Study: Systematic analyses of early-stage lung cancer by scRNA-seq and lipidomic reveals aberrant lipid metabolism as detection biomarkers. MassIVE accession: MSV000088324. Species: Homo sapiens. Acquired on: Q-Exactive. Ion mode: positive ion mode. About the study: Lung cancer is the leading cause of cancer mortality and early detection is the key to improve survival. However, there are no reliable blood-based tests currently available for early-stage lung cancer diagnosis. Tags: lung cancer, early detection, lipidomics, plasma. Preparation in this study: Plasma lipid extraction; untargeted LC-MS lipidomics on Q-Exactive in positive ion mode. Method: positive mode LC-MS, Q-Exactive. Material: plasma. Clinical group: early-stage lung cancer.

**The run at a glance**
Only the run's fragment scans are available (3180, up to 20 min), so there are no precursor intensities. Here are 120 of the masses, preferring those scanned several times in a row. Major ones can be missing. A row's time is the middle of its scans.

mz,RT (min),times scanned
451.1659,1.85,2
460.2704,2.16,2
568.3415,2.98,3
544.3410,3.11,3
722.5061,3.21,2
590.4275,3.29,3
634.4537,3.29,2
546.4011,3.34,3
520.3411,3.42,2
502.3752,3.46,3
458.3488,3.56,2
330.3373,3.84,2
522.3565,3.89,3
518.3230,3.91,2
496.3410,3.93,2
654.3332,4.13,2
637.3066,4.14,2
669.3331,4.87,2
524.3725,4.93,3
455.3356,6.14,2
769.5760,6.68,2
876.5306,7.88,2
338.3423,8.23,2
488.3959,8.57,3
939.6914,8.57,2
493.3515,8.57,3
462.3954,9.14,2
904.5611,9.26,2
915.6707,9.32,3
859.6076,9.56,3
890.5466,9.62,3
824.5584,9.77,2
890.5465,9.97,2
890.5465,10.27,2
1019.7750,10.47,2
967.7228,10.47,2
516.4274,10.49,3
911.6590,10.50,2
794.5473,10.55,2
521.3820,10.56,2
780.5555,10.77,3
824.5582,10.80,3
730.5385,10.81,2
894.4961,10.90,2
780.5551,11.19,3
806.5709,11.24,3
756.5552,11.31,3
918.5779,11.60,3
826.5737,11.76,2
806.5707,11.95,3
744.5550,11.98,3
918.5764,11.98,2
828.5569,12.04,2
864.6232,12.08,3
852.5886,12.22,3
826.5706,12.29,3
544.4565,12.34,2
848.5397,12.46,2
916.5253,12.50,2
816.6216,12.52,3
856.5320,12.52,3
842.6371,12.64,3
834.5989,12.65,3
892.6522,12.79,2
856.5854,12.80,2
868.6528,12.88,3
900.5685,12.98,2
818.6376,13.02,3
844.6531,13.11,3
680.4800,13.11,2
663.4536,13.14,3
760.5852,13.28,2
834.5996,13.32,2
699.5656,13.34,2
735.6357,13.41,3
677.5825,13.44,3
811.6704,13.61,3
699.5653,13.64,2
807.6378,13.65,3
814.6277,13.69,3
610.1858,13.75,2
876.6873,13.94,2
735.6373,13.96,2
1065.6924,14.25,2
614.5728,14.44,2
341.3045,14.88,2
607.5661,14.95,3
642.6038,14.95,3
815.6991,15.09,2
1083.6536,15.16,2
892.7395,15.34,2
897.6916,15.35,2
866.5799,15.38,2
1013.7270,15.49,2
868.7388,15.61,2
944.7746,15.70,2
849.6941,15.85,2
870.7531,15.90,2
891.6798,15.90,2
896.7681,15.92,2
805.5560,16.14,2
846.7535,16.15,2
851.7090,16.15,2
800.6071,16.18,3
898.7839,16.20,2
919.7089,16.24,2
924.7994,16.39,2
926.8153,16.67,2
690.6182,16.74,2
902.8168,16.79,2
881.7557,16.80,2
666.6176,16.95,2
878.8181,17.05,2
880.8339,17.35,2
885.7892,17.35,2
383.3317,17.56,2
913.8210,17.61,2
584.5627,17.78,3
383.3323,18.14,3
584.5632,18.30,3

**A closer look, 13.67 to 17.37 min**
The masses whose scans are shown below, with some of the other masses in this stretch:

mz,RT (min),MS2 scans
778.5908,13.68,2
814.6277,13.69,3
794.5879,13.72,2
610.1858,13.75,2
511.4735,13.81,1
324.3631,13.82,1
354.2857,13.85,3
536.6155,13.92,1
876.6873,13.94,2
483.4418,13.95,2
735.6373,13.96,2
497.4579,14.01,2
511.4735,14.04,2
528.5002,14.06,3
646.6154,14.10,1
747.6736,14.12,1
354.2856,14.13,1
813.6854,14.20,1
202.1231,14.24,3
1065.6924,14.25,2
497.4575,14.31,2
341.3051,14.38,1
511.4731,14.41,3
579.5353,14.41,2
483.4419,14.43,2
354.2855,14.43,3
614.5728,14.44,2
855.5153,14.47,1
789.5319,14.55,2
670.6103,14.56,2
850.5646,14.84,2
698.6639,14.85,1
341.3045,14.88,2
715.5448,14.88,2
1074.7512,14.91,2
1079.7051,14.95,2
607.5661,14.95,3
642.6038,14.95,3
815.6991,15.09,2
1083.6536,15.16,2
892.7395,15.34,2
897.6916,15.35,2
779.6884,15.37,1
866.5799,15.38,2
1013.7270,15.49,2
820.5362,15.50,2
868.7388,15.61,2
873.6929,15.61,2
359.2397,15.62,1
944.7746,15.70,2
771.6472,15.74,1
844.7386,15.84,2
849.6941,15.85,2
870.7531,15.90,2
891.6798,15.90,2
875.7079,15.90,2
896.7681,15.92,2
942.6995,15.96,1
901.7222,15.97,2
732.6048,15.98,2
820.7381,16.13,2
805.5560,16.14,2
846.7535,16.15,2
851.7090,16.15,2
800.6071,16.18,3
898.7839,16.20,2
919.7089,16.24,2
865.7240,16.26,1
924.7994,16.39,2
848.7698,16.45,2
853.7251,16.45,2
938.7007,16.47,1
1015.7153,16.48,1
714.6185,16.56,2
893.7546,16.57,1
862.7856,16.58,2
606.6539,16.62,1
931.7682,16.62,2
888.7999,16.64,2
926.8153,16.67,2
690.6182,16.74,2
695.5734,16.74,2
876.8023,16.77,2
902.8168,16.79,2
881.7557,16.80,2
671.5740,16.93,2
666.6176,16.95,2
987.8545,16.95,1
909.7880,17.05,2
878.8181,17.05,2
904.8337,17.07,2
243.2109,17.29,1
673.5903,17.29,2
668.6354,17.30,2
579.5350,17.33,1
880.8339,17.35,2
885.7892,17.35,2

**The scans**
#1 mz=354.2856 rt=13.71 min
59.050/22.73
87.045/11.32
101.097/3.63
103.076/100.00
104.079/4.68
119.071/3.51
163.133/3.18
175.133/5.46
Likely formula C17H36O6 ([M+NH4]+, ion C17H40NO6+). Likely class: Organooxygen compounds.
Candidates for C17H36O6 [M+NH4]+, with the chance of each:
  0.42 CCCCOCCOCCOCOCCOCCOCCCC
  0.58 other
Peak assignments:
  175.133: C9H19O3+
  103.076: C5H11O2+
  87.045: C4H7O2+
  59.050: C3H7O+

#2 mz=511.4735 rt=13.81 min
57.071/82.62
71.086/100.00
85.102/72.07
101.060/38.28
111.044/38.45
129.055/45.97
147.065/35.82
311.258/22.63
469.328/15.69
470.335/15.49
Ion formula C32H63O4+; adduct and structure open. Likely class: Fatty Acyls.
Peak assignments:
  311.258: C19H35O3+
  147.065: C6H11O4+
  129.055: C6H9O3+
  111.044: C6H7O2+
  101.060: C5H9O2+
  85.102: C6H13+
  71.086: C5H11+
  57.071: C4H9+

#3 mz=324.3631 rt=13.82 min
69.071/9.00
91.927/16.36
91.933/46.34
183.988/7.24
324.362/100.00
Ion formula C22H46N+; adduct and structure open. This scan alone may not settle the call.

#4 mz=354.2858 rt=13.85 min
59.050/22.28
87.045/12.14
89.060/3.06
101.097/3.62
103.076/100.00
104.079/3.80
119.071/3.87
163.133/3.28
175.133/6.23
Likely formula C17H36O6 ([M+NH4]+, ion C17H40NO6+). Likely class: Organooxygen compounds.
Candidates for C17H36O6 [M+NH4]+, with the chance of each:
  0.42 CCCCOCCOCCOCOCCOCCOCCCC
  0.58 other
Peak assignments:
  175.133: C9H19O3+
  103.076: C5H11O2+
  87.045: C4H7O2+
  59.050: C3H7O+

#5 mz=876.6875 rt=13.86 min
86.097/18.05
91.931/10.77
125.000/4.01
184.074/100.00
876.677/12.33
[M+H]+ of PC O-44:6, C52H94NO7P (rule-based lipid annotation). Sum composition; the individual chains are not resolved.
Peak assignments:
  876.677: C52H95NO7P+ precursor
  184.074: C5H15NO4P+
  125.000: C2H6O4P+
  86.097: C5H12N+

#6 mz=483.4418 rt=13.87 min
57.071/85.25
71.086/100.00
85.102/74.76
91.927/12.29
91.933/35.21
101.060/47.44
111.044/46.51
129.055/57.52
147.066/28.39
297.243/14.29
Likely formula C30H58O4 ([M+H]+, ion C30H59O4+). Likely class: Fatty Acyls.
Candidates for C30H58O4 [M+H]+, with the chance of each:
  0.24 bis(10-methylundecyl) hexanedioate, CC(C)CCCCCCCCCOC(=O)CCCCC(=O)OCCCCCCCCCC(C)C
  0.09 didodecyl hexanedioate, CCCCCCCCCCCCOC(=O)CCCCC(=O)OCCCCCCCCCCCC
  0.05 bis(2-ethyldecyl) hexanedioate, CCCCCCCCC(CC)COC(=O)CCCCC(=O)OCC(CC)CCCCCCCC
  0.04 bis(2-butyloctyl) hexanedioate, CCCCCCC(CCCC)COC(=O)CCCCC(=O)OCC(CCCC)CCCCCC
  0.58 other
Peak assignments:
  297.243: C18H33O3+ (loss of C12H26O)
  147.066: C6H11O4+
  129.055: C6H9O3+
  111.044: C6H7O2+
  101.060: C5H9O2+
  85.102: C6H13+
  71.086: C5H11+
  57.071: C4H9+

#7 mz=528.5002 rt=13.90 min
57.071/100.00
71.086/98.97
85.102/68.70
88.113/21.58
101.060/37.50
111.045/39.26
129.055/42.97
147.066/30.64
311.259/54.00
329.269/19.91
Ion formula C32H66NO4+; adduct and structure open. Likely class: Fatty Acyls.
Peak assignments:
  329.269: C19H37O4+ (loss of C13H29N)
  147.066: C6H11O4+
  129.055: C6H9O3+
  111.045: C6H7O2+
  101.060: C5H9O2+
  85.102: C6H13+
  71.086: C5H11+
  57.071: C4H9+

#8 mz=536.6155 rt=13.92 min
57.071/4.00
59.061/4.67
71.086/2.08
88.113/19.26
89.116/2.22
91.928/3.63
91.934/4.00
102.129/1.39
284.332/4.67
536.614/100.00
Ion formula C37H78N+; adduct and structure open. Likely class: Organonitrogen compounds.
Peak assignments:
  536.614: C37H78N+ precursor
  284.332: C19H42N+
  102.129: C6H16N+
  88.113: C5H14N+
  71.086: C5H11+
  57.071: C4H9+

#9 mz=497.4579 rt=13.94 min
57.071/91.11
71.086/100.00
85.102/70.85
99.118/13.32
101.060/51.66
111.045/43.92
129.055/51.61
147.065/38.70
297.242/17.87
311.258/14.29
Ion formula C31H61O4+; adduct and structure open. Likely class: Fatty Acyls.
Peak assignments:
  311.258: C19H35O3+ (loss of C12H26O)
  297.242: C18H33O3+
  147.065: C6H11O4+
  129.055: C6H9O3+
  111.045: C6H7O2+
  101.060: C5H9O2+
  99.118: C7H15+
  85.102: C6H13+
  71.086: C5H11+
  57.071: C4H9+

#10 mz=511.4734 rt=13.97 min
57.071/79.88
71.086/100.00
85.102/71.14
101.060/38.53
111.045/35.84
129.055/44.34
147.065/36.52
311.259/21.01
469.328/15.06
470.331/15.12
Ion formula C32H63O4+; adduct and structure open. Likely class: Fatty Acyls.
Peak assignments:
  311.259: C19H35O3+
  147.065: C6H11O4+
  129.055: C6H9O3+
  111.045: C6H7O2+
  101.060: C5H9O2+
  85.102: C6H13+
  71.086: C5H11+
  57.071: C4H9+

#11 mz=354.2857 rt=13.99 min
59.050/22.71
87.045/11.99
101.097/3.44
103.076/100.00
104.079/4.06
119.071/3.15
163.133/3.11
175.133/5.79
Likely formula C17H36O6 ([M+NH4]+, ion C17H40NO6+). Likely class: Organooxygen compounds.
Candidates for C17H36O6 [M+NH4]+, with the chance of each:
  0.42 CCCCOCCOCCOCOCCOCCOCCCC
  0.58 other
Peak assignments:
  175.133: C9H19O3+
  103.076: C5H11O2+
  87.045: C4H7O2+
  59.050: C3H7O+

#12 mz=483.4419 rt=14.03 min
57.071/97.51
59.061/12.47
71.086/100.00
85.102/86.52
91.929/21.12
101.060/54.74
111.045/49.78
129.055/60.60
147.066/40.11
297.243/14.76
Likely formula C30H58O4 ([M+H]+, ion C30H59O4+). Likely class: Fatty Acyls.
Candidates for C30H58O4 [M+H]+, with the chance of each:
  0.24 bis(10-methylundecyl) hexanedioate, CC(C)CCCCCCCCCOC(=O)CCCCC(=O)OCCCCCCCCCC(C)C
  0.09 didodecyl hexanedioate, CCCCCCCCCCCCOC(=O)CCCCC(=O)OCCCCCCCCCCCC
  0.05 bis(2-ethyldecyl) hexanedioate, CCCCCCCCC(CC)COC(=O)CCCCC(=O)OCC(CC)CCCCCCCC
  0.04 bis(2-butyloctyl) hexanedioate, CCCCCCC(CCCC)COC(=O)CCCCC(=O)OCC(CCCC)CCCCCC
  0.58 other
Peak assignments:
  297.243: C18H33O3+ (loss of C12H26O)
  147.066: C6H11O4+
  129.055: C6H9O3+
  111.045: C6H7O2+
  101.060: C5H9O2+
  85.102: C6H13+
  71.086: C5H11+
  57.071: C4H9+

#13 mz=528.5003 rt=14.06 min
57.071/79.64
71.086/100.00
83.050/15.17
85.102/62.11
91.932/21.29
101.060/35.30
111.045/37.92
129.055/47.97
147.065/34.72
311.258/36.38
Likely formula C32H62O4 ([M+NH4]+, ion C32H66NO4+). Likely class: Fatty Acyls.
Candidates for C32H62O4 [M+NH4]+, with the chance of each:
  0.23 bis(11-methyldodecyl) hexanedioate, CC(C)CCCCCCCCCCOC(=O)CCCCC(=O)OCCCCCCCCCCC(C)C
  0.06 ditridecyl hexanedioate, CCCCCCCCCCCCCOC(=O)CCCCC(=O)OCCCCCCCCCCCCC
  0.05 bis(3-butylnonyl) hexanedioate, CCCCCCC(CCCC)CCOC(=O)CCCCC(=O)OCCC(CCCC)CCCCCC
  0.66 other
Peak assignments:
  147.065: C6H11O4+
  129.055: C6H9O3+
  111.045: C6H7O2+
  101.060: C5H9O2+
  85.102: C6H13+
  83.050: C5H7O+
  71.086: C5H11+
  57.071: C4H9+

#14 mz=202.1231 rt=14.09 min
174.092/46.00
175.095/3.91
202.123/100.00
Ion formula C13H16NO+; adduct and structure open.
Peak assignments:
  202.123: C13H16NO+ precursor
  174.092: C11H12NO+ (loss of C2H4)

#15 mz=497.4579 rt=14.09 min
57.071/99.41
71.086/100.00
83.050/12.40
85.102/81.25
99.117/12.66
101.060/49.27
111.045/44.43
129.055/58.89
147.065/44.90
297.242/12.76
Ion formula C31H61O4+; adduct and structure open. Likely class: Fatty Acyls.
Peak assignments:
  297.242: C18H33O3+
  147.065: C6H11O4+
  129.055: C6H9O3+
  111.045: C6H7O2+
  101.060: C5H9O2+
  99.117: C7H15+
  85.102: C6H13+
  83.050: C5H7O+
  71.086: C5H11+
  57.071: C4H9+

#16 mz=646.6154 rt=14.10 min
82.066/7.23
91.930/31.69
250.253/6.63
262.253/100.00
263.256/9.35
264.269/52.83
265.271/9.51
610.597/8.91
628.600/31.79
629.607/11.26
Ion formula probably C42H80NO3+. Another ion of the same compound would help confirm this.
Peak assignments:
  610.597: C42H76NO+ (loss of 2 H2O)
  264.269: C18H34N+
  262.253: C18H32N+
  250.253: C17H32N+
  82.066: C5H8N+

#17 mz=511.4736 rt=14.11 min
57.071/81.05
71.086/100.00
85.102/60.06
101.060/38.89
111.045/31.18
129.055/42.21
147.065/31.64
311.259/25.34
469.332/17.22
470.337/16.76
Ion formula C32H63O4+; adduct and structure open. Likely class: Fatty Acyls.
Peak assignments:
  311.259: C19H35O3+
  147.065: C6H11O4+
  129.055: C6H9O3+
  111.045: C6H7O2+
  101.060: C5H9O2+
  85.102: C6H13+
  71.086: C5H11+
  57.071: C4H9+

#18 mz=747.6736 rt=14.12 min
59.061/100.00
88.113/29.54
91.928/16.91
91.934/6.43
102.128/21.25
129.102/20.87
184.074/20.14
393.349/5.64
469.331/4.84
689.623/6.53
By mass alone: 102.128 C6H16N+, 88.113 C5H14N+, 59.061 C2H7N2+. Formula: undetermined. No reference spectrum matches.

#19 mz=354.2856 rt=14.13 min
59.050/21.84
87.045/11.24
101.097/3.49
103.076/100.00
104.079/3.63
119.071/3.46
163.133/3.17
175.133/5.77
Likely formula C17H36O6 ([M+NH4]+, ion C17H40NO6+). Likely class: Organooxygen compounds.
Candidates for C17H36O6 [M+NH4]+, with the chance of each:
  0.42 CCCCOCCOCCOCOCCOCCOCCCC
  0.58 other
Peak assignments:
  175.133: C9H19O3+
  103.076: C5H11O2+
  87.045: C4H7O2+
  59.050: C3H7O+

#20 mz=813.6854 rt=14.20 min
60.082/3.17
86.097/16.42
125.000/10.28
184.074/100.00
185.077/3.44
sphingomyelin; SM 42:2;O2; C47H93N2O6P; [M+H]+.
Peak assignments:
  184.074: C5H15NO4P+
  125.000: C2H6O4P+
  86.097: C5H12N+

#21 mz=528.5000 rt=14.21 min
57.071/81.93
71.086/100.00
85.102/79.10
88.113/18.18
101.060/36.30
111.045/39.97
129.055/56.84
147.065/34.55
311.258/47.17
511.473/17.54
Ion formula C32H66NO4+; adduct and structure open. Likely class: Fatty Acyls.
Peak assignments:
  511.473: C32H63O4+ (loss of NH3)
  147.065: C6H11O4+
  129.055: C6H9O3+
  111.045: C6H7O2+
  101.060: C5H9O2+
  85.102: C6H13+
  71.086: C5H11+
  57.071: C4H9+

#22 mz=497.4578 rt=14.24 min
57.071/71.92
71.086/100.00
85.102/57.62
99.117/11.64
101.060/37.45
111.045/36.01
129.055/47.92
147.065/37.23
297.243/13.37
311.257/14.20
Ion formula C31H61O4+; adduct and structure open. Likely class: Fatty Acyls.
Peak assignments:
  311.257: C19H35O3+ (loss of C12H26O)
  297.243: C18H33O3+
  147.065: C6H11O4+
  129.055: C6H9O3+
  111.045: C6H7O2+
  101.060: C5H9O2+
  99.117: C7H15+
  85.102: C6H13+
  71.086: C5H11+
  57.071: C4H9+

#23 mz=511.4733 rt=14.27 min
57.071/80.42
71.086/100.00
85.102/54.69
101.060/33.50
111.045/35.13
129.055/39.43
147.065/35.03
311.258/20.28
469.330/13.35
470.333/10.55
Ion formula C32H63O4+; adduct and structure open. Likely class: Fatty Acyls.
Peak assignments:
  311.258: C19H35O3+
  147.065: C6H11O4+
  129.055: C6H9O3+
  111.045: C6H7O2+
  101.060: C5H9O2+
  85.102: C6H13+
  71.086: C5H11+
  57.071: C4H9+

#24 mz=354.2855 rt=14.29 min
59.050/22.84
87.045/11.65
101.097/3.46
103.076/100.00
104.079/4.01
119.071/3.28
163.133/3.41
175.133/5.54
Likely formula C17H36O6 ([M+NH4]+, ion C17H40NO6+). Likely class: Organooxygen compounds.
Candidates for C17H36O6 [M+NH4]+, with the chance of each:
  0.42 CCCCOCCOCCOCOCCOCCOCCCC
  0.58 other
Peak assignments:
  175.133: C9H19O3+
  103.076: C5H11O2+
  87.045: C4H7O2+
  59.050: C3H7O+

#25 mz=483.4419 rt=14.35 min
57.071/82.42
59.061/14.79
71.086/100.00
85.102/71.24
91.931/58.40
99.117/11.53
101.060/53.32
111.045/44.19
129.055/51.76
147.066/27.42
Likely formula C30H58O4 ([M+H]+, ion C30H59O4+). Likely class: Fatty Acyls.
Candidates for C30H58O4 [M+H]+, with the chance of each:
  0.24 bis(10-methylundecyl) hexanedioate, CC(C)CCCCCCCCCOC(=O)CCCCC(=O)OCCCCCCCCCC(C)C
  0.09 didodecyl hexanedioate, CCCCCCCCCCCCOC(=O)CCCCC(=O)OCCCCCCCCCCCC
  0.05 bis(2-ethyldecyl) hexanedioate, CCCCCCCCC(CC)COC(=O)CCCCC(=O)OCC(CC)CCCCCCCC
  0.04 bis(2-butyloctyl) hexanedioate, CCCCCCC(CCCC)COC(=O)CCCCC(=O)OCC(CCCC)CCCCCC
  0.58 other
Peak assignments:
  147.066: C6H11O4+
  129.055: C6H9O3+
  111.045: C6H7O2+
  101.060: C5H9O2+
  99.117: C7H15+
  85.102: C6H13+
  71.086: C5H11+
  57.071: C4H9+

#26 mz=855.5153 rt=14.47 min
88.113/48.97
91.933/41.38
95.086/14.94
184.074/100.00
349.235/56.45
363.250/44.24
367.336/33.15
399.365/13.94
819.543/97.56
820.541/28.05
Losses from the precursor: HCl to 819.543. By mass alone: 95.086 C7H11+, 88.113 C5H14N+. Formula: undetermined. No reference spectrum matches.

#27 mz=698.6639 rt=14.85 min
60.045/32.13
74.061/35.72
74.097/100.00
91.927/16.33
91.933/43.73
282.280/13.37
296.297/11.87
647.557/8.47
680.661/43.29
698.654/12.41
Likely formula C43H87NO5 ([M+H]+, ion C43H88NO5+). Likely class: Sphingolipids.
Peak assignments:
  680.661: C43H86NO4+ (loss of H2O)
  296.297: C19H38NO+
  282.280: C18H36NO+
  74.097: C4H12N+
  74.061: C3H8NO+
  60.045: C2H6NO+

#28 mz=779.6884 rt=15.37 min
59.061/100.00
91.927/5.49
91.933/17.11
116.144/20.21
By mass alone: 116.144 C7H18N+, 59.061 C2H7N2+. Formula: undetermined. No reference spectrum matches.

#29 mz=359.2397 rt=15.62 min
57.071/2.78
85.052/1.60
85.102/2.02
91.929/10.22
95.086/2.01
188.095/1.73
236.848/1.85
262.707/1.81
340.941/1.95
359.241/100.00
Ion formula C17H36NaO6+; adduct and structure open. Another ion of the same compound would help confirm this.

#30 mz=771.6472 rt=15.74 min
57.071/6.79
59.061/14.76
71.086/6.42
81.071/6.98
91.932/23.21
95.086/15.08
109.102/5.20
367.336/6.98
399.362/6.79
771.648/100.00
Ion formula C47H88NaO6+; adduct and structure open. Likely class: Glycerolipids. Another ion of the same compound would help confirm this.
Peak assignments:
  771.648: C47H88NaO6+ precursor
  109.102: C8H13+
  95.086: C7H11+
  81.071: C6H9+
  71.086: C5H11+
  57.071: C4H9+

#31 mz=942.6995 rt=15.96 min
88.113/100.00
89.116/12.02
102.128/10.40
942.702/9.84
By mass alone: 102.128 C6H16N+, 88.113 C5H14N+. Formula: undetermined. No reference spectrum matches.

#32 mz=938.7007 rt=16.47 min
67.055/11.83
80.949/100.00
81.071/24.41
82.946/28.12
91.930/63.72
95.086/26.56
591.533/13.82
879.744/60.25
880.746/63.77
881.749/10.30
By mass alone: 95.086 C7H11+, 81.071 C6H9+, 67.055 C5H7+. Formula: undetermined. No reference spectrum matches.

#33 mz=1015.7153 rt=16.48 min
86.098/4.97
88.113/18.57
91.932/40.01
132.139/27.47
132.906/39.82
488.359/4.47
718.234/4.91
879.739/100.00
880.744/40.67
By mass alone: 132.139 C7H18NO+, 88.113 C5H14N+. Formula: undetermined. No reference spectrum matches.

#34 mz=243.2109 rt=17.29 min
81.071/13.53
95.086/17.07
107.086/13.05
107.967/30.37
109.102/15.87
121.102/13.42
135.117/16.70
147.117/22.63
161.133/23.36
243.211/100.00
Ion formula C18H27+; adduct and structure open.
Candidates, with the chance of each:
  0.26 CC12CC=C3C4=C(CCCC4)CCC3C1CCC2 as [M+H]+
  0.07 CC12CCC3C4CCCC=C4CCC3C1CCC2O as [M+H-H2O]+
  0.67 other
Peak assignments:
  243.211: C18H27+ precursor
  161.133: C12H17+ (loss of C6H10)
  147.117: C11H15+ (loss of C7H12)
  135.117: C10H15+ (loss of C8H12)
  121.102: C9H13+ (loss of C9H14)
  109.102: C8H13+ (loss of C10H14)
  107.086: C8H11+ (loss of C10H16)
  95.086: C7H11+ (loss of C11H16)
  81.071: C6H9+ (loss of C12H18)

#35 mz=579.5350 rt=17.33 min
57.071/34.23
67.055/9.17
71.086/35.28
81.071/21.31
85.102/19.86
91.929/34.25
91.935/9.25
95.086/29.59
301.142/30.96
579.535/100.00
By mass alone: 95.086 C7H11+, 85.102 C6H13+, 81.071 C6H9+, 71.086 C5H11+, 67.055 C5H7+, 57.071 C4H9+. Formula: undetermined. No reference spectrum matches.

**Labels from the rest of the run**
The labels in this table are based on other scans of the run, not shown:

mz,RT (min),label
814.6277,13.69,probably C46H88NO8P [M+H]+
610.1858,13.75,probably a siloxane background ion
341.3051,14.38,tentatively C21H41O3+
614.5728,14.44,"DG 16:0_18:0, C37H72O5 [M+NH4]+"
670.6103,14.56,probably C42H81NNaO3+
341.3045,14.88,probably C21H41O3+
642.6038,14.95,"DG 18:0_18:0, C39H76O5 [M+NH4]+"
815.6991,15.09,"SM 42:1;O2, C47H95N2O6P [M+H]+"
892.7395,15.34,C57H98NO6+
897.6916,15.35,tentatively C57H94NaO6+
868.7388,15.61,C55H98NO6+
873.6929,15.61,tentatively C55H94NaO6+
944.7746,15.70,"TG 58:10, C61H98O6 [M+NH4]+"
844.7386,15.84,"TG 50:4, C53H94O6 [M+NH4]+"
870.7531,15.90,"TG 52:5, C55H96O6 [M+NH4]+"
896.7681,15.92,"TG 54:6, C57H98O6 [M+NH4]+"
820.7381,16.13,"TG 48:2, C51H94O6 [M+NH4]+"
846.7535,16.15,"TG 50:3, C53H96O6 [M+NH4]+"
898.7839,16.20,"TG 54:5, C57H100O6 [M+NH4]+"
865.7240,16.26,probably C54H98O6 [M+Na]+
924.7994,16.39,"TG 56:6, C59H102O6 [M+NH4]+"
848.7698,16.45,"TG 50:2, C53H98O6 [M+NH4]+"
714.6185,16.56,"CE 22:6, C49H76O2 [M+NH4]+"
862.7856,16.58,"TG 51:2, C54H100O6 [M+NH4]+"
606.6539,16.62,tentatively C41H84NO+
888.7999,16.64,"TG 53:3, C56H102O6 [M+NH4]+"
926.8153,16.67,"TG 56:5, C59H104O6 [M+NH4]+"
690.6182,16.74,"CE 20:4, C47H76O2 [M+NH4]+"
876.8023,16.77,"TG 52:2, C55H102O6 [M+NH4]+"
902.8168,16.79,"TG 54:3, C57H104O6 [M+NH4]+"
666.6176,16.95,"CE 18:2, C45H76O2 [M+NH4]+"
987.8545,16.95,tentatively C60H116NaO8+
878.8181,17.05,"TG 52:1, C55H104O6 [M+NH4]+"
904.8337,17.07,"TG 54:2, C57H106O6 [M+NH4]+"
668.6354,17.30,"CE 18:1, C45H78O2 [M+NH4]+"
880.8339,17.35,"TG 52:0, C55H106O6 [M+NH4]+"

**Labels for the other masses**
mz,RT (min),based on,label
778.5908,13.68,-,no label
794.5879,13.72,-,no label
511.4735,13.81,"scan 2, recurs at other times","C32H63O4+ (perhaps background, or a peak's tail)"
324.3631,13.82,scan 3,probably C22H46N+
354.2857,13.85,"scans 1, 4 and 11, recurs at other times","probably C17H36O6 [M+NH4]+ (perhaps background, or a peak's tail)"
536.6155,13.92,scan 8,C37H78N+
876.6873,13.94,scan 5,"PC O-44:6, C52H94NO7P [M+H]+"
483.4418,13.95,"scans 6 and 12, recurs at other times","probably C30H58O4 [M+H]+ (perhaps background, or a peak's tail)"
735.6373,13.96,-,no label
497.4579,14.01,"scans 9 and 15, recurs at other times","C31H61O4+ (perhaps background, or a peak's tail)"
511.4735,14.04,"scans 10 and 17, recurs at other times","C32H63O4+ (perhaps background, or a peak's tail)"
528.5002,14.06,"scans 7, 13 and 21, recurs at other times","probably C32H62O4 [M+NH4]+ (perhaps background, or a peak's tail)"
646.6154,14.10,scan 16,tentatively C42H80NO3+
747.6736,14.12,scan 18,no label
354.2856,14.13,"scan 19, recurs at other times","probably C17H36O6 [M+NH4]+ (perhaps background, or a peak's tail)"
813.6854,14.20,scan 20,"SM 42:2;O2, C47H93N2O6P [M+H]+"
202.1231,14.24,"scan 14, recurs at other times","C13H16NO+ (perhaps background, or a peak's tail)"
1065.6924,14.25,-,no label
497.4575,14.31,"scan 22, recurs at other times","C31H61O4+ (perhaps background, or a peak's tail)"
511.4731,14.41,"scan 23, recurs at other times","C32H63O4+ (perhaps background, or a peak's tail)"
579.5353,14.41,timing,probably [M+H-H2O]+ of the molecule that gives 614.5728 (DG 16:0_18:0)
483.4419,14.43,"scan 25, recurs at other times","probably C30H58O4 [M+H]+ (perhaps background, or a peak's tail)"
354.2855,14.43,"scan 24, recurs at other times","probably C17H36O6 [M+NH4]+ (perhaps background, or a peak's tail)"
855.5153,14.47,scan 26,no label
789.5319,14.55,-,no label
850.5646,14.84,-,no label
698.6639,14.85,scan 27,probably C43H87NO5 [M+H]+
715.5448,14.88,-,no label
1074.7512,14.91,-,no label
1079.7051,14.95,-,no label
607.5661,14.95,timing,probably [M+H-H2O]+ of the molecule that gives 642.6038 (DG 18:0_18:0)
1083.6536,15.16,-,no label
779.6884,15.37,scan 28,no label
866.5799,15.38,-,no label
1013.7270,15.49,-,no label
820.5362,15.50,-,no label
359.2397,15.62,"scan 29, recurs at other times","probably C17H36NaO6+ (perhaps background, or a peak's tail)"
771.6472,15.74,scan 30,probably C47H88NaO6+
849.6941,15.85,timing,probably [M+Na]+ of the molecule that gives 844.7386 (TG 50:4)
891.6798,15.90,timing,probably [M+K]+ of the molecule that gives 870.7531 (TG 52:5)
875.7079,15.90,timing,probably [M+Na]+ of the molecule that gives 870.7531 (TG 52:5)
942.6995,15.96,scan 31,no label
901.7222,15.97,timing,probably [M+Na]+ of the molecule that gives 896.7681 (TG 54:6)
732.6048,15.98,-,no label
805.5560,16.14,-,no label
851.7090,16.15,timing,probably [M+Na]+ of the molecule that gives 846.7535 (TG 50:3)
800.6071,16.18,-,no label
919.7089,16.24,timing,probably [M+K]+ of the molecule that gives 898.7839 (TG 54:5)
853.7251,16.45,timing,probably [M+Na]+ of the molecule that gives 848.7698 (TG 50:2)
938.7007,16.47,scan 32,no label
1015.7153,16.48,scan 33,no label
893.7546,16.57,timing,probably [M+Na]+ of the molecule that gives 888.7999 (TG 53:3)
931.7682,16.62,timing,probably [M+Na]+ of the molecule that gives 926.8153 (TG 56:5)
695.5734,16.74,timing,probably [M+Na]+ of the molecule that gives 690.6182 (CE 20:4)
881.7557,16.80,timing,probably [M+Na]+ of the molecule that gives 876.8023 (TG 52:2)
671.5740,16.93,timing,probably [M+Na]+ of the molecule that gives 666.6176 (CE 18:2)
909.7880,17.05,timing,probably [M+Na]+ of the molecule that gives 904.8337 (TG 54:2)
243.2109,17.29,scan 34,C18H27+
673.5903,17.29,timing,probably [M+Na]+ of the molecule that gives 668.6354 (CE 18:1)
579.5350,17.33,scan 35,no label
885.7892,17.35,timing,probably [M+Na]+ of the molecule that gives 880.8339 (TG 52:0)

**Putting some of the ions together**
- At 14.44 min, 2 masses probably come from one molecule, DG 16:0_18:0 (C37H72O5): 614.5728 [M+NH4]+ and 579.5353 [M+H-H2O]+.
- At 14.95 min, 2 masses probably come from one molecule, DG 18:0_18:0 (C39H76O5): 642.6038 [M+NH4]+ and 607.5661 [M+H-H2O]+.
- At 15.84 min, 2 masses probably come from one molecule, TG 50:4 (C53H94O6): 844.7386 [M+NH4]+ and 849.6941 [M+Na]+.
- At 15.90 min, 3 masses probably come from one molecule, TG 52:5 (C55H96O6): 870.7531 [M+NH4]+, 875.7079 [M+Na]+ and 891.6798 [M+K]+.
- At 15.92 min, 2 masses probably come from one molecule, TG 54:6 (C57H98O6): 896.7681 [M+NH4]+ and 901.7222 [M+Na]+.
- At 16.15 min, 2 masses probably come from one molecule, TG 50:3 (C53H96O6): 846.7535 [M+NH4]+ and 851.7090 [M+Na]+.
- At 16.20 min, 2 masses probably come from one molecule, TG 54:5 (C57H100O6): 898.7839 [M+NH4]+ and 919.7089 [M+K]+.
- At 16.45 min, 2 masses probably come from one molecule, TG 50:2 (C53H98O6): 848.7698 [M+NH4]+ and 853.7251 [M+Na]+.
- At 16.64 min, 2 masses probably come from one molecule, TG 53:3 (C56H102O6): 888.7999 [M+NH4]+ and 893.7546 [M+Na]+.
- At 16.67 min, 2 masses probably come from one molecule, TG 56:5 (C59H104O6): 926.8153 [M+NH4]+ and 931.7682 [M+Na]+.
- At 16.74 min, 2 masses probably come from one molecule, CE 20:4 (C47H76O2): 690.6182 [M+NH4]+ and 695.5734 [M+Na]+.
- At 16.77 min, 2 masses probably come from one molecule, TG 52:2 (C55H102O6): 876.8023 [M+NH4]+ and 881.7557 [M+Na]+.
- At 16.95 min, 2 masses probably come from one molecule, CE 18:2 (C45H76O2): 666.6176 [M+NH4]+ and 671.5740 [M+Na]+.
- At 17.07 min, 2 masses probably come from one molecule, TG 54:2 (C57H106O6): 904.8337 [M+NH4]+ and 909.7880 [M+Na]+.
- At 17.30 min, 2 masses probably come from one molecule, CE 18:1 (C45H78O2): 668.6354 [M+NH4]+ and 673.5903 [M+Na]+.
- At 17.35 min, 2 masses probably come from one molecule, TG 52:0 (C55H106O6): 880.8339 [M+NH4]+ and 885.7892 [M+Na]+.